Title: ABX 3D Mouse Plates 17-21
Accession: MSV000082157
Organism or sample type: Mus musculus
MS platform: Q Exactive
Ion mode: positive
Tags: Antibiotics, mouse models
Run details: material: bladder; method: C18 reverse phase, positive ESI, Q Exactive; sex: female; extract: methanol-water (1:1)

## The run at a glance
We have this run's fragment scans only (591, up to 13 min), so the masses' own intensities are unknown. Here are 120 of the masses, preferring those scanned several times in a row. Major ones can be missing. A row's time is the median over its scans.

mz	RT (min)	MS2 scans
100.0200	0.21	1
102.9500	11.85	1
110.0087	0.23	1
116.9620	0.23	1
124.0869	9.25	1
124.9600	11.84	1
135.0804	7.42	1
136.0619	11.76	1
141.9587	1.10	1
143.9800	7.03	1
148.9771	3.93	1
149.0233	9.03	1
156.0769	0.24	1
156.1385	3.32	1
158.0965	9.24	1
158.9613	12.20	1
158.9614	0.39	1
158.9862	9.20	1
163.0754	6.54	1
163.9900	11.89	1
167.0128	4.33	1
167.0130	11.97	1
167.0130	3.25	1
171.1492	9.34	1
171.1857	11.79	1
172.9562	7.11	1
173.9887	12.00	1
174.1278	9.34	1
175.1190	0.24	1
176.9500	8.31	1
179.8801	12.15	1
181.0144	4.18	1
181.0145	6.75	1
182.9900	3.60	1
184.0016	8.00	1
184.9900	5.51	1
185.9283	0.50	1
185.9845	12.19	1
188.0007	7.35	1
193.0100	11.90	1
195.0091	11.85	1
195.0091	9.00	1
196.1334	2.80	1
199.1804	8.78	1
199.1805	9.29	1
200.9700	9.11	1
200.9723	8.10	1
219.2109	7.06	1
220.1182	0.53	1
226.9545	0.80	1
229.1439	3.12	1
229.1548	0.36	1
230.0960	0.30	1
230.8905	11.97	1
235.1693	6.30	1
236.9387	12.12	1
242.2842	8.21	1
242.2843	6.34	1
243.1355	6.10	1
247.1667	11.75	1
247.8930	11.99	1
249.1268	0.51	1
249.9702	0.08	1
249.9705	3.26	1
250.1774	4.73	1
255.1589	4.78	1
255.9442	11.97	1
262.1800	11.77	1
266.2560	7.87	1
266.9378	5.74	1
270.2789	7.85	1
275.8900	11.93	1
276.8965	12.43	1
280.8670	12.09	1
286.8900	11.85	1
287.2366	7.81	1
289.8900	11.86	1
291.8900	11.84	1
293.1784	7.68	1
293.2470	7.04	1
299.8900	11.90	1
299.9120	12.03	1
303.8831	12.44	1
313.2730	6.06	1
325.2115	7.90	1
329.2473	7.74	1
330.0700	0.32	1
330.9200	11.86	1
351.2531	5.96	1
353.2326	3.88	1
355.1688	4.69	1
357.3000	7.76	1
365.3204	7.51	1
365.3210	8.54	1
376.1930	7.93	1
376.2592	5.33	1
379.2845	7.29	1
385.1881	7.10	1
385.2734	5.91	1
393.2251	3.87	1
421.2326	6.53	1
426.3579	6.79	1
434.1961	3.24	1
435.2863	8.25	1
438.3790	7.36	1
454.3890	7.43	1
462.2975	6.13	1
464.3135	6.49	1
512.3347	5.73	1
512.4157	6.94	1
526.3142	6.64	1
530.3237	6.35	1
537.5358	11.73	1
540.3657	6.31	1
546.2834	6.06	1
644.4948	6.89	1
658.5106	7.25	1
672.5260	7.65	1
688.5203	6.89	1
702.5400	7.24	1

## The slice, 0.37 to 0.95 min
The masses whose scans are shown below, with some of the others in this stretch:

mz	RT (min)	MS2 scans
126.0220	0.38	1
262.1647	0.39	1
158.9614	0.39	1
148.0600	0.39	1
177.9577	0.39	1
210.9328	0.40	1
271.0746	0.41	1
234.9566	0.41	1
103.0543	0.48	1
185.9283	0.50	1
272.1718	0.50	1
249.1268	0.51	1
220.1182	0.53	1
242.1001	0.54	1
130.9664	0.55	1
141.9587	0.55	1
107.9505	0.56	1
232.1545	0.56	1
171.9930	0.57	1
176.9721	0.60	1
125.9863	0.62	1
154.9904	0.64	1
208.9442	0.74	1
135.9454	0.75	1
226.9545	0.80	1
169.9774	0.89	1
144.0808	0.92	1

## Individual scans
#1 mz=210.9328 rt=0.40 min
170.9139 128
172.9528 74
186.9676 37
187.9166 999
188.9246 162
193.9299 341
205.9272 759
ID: Reads as inorganic or metal-containing ion. (p = 0.80)

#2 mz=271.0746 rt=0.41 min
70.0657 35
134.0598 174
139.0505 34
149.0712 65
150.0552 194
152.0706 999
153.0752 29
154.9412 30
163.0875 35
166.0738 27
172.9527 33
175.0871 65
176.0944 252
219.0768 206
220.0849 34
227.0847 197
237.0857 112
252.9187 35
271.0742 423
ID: Tentatively Cc1ncc(CO)c(C2NC(C(=O)O)CS2)c1O (C11H14N2O4S, [M+H]+). (p = 0.55).
Annotated peaks: 271.0742: precursor; 227.0847: C10H15N2O2S+ loss of CO2; 219.0768: C11H11N2O3+; 176.0944: C10H12N2O+•; 175.0871: C10H11N2O+ loss of CH4O3S; 152.0706: C8H10NO2+ loss of C3H5NO2S; 150.0552: C8H8NO2+ loss of C3H7NO2S; 149.0712: C8H9N2O+ loss of C3H6O3S; 134.0598: C8H8NO+ loss of C3H7NO3S
Ranked candidates for C11H14N2O4S [M+H]+: Cc1ncc(CO)c(C2NC(C(=O)O)CS2)c1O 55%; Cc1ncc(CO)c(C=NC(CS)C(=O)O)c1O (in silico) 7%; not listed 38%

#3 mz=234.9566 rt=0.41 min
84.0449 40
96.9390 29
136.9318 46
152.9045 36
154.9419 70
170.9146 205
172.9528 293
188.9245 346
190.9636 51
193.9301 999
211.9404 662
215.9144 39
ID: Reads as inorganic or metal-containing ion. (p = 0.80)

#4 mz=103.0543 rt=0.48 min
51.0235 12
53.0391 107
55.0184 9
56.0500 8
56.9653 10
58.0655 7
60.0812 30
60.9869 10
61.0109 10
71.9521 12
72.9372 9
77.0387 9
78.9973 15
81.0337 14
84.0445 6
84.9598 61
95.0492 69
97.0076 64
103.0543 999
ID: The ion is C8H7+. This ion alone may not settle the call.

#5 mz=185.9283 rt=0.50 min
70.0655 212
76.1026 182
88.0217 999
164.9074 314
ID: Reads as inorganic or metal-containing ion. This scan alone may not settle the call. (p = 0.78)

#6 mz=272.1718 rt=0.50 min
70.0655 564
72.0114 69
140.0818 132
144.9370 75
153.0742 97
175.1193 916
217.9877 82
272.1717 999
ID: Ion formula probably C11H22N5O3+. (p = 0.73).
Annotated peaks: 272.1717: precursor; 175.1193: C6H15N4O2+ loss of C5H7NO; 140.0818: C6H10N3O+ loss of C5H12N2O2; 70.0655: C4H8N+

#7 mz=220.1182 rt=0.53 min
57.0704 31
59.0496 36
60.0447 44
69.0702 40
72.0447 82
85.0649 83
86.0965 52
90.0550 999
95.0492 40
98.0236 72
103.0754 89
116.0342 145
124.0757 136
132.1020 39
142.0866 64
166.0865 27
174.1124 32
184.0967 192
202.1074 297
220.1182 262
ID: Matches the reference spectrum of pantothenic acid. Formula C9H17NO5, ion [M+H]+, structure CC(C)(CO)C(O)C(=O)NCCC(=O)O.
Annotated peaks: 220.1182: precursor; 202.1074: C9H16NO4+ loss of H2O; 184.0967: C9H14NO3+ loss of 2 H2O; 174.1124: C8H16NO3+ loss of CH2O2; 166.0865: C9H12NO2+ loss of 3 H2O; 142.0866: C7H12NO2+ loss of C2H6O3; 124.0757: C7H10NO+; 116.0342: C4H6NO3+ loss of C5H12O2; 103.0754: C5H11O2+ loss of C4H7NO3; 98.0236: C4H4NO2+; 95.0492: C6H7O+; 90.0550: C3H8NO2+ loss of C6H10O3; 86.0965: C5H12N+ loss of C4H6O5; 85.0649: C5H9O+ loss of C4H9NO4; 72.0447: C3H6NO+ loss of C6H12O4; 69.0702: C5H9+ loss of C4H9NO5; 59.0496: C3H7O+ loss of C6H11NO4; 57.0704: C4H9+ loss of C5H9NO5

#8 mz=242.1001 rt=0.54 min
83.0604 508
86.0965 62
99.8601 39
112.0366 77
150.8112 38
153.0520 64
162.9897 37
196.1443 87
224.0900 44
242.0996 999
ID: Appears at about the same time as scan 7, and together they fit one molecule, C9H17NO5, as [M+H]+ there and [M+Na]+ here. The ion is then C9H17NNaO5+.

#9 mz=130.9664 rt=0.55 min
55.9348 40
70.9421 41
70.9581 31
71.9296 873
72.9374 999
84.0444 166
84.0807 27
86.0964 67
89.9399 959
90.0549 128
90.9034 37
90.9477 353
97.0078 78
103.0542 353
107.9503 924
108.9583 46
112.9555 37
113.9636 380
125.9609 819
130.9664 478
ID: Reads as inorganic or metal-containing ion. (p = 0.80)

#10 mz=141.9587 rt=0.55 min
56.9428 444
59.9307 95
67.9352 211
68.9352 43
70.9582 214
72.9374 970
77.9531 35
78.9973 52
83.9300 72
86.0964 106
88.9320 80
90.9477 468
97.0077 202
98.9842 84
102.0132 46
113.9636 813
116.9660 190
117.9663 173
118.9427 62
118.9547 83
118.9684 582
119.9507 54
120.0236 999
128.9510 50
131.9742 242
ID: Reads as inorganic or metal-containing ion. (p = 0.80)

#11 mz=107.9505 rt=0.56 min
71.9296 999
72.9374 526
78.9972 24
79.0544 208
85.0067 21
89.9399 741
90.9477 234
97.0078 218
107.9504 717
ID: Reads as inorganic or metal-containing ion. (p = 0.80)

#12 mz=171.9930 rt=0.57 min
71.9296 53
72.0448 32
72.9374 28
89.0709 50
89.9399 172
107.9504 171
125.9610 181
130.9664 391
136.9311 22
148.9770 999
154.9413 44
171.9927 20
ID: Reads as inorganic or metal-containing ion. (p = 0.80)

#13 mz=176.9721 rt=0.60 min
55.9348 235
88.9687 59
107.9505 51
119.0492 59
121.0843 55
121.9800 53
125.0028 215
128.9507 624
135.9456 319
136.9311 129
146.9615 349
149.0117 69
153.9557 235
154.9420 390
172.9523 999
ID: Reads as iron adduct ion (FeC3H7NO4+). (p = 0.94)

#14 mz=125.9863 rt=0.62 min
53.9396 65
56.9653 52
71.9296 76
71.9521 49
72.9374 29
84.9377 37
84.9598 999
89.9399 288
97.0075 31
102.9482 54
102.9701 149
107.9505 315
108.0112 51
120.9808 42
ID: Reads as inorganic or metal-containing ion. (p = 0.80)

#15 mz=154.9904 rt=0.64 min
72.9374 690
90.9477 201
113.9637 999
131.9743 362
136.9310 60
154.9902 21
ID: Reads as inorganic or metal-containing ion. (p = 0.80)

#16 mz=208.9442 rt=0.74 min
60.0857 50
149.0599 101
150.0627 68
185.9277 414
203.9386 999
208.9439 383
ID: Reads as inorganic or metal-containing ion. (p = 0.80)

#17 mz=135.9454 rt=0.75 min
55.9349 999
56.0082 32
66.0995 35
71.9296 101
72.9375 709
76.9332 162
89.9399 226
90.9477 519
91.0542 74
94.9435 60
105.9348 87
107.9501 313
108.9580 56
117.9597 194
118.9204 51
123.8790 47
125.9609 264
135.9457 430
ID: Reads as inorganic or metal-containing ion. (p = 0.80)

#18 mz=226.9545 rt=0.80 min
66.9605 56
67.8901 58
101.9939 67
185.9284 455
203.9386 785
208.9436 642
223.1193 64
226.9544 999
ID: Reads as salt cluster ion. (p = 0.80)

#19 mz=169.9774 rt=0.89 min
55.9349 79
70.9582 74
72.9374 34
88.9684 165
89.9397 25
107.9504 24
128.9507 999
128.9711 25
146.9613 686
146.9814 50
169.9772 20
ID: Reads as inorganic or metal-containing ion. (p = 0.80)

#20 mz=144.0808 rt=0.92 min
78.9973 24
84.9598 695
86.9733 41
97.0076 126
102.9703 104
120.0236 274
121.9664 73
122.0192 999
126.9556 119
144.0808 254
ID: Reads as inorganic or metal-containing ion. This scan alone may not settle the call. (p = 0.78)

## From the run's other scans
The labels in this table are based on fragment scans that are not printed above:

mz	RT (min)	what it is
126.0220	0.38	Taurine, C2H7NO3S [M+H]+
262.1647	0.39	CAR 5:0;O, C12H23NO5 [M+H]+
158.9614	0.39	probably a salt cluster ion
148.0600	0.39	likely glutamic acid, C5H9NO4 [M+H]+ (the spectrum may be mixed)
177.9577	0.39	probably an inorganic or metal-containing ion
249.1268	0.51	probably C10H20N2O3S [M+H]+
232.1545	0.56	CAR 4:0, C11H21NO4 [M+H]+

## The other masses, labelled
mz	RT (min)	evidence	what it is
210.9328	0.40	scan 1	probably an inorganic or metal-containing ion
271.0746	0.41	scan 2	tentatively Cc1ncc(CO)c(C2NC(C(=O)O)CS2)c1O, C11H14N2O4S [M+H]+
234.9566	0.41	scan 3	probably an inorganic or metal-containing ion
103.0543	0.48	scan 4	probably C8H7+
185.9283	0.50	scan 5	probably an inorganic or metal-containing ion
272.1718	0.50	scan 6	tentatively C11H22N5O3+
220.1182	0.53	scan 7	putatively pantothenic acid, C9H17NO5 [M+H]+
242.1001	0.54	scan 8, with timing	probably [M+Na]+ of the molecule that gives 220.1182 (putatively pantothenic acid)
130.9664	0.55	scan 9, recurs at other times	probably an inorganic or metal-containing ion (perhaps background, or a peak's tail)
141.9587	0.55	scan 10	probably an inorganic or metal-containing ion
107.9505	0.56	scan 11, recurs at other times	probably an inorganic or metal-containing ion (perhaps background, or a peak's tail)
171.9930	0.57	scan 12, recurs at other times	probably an inorganic or metal-containing ion (perhaps background, or a peak's tail)
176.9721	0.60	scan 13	probably an iron adduct ion
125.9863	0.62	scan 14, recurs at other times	probably an inorganic or metal-containing ion (perhaps background, or a peak's tail)
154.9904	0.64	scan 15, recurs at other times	probably an inorganic or metal-containing ion (perhaps background, or a peak's tail)
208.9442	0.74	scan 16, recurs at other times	probably an inorganic or metal-containing ion (perhaps background, or a peak's tail)
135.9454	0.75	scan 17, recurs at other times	probably an inorganic or metal-containing ion (perhaps background, or a peak's tail)
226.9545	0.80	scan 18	probably a salt cluster ion
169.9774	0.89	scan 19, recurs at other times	probably an inorganic or metal-containing ion (perhaps background, or a peak's tail)
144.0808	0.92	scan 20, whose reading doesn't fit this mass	unknown

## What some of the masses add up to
- At 0.53 min, 2 masses probably come from one molecule, putatively pantothenic acid (C9H17NO5): 220.1182 [M+H]+ and 242.1001 [M+Na]+.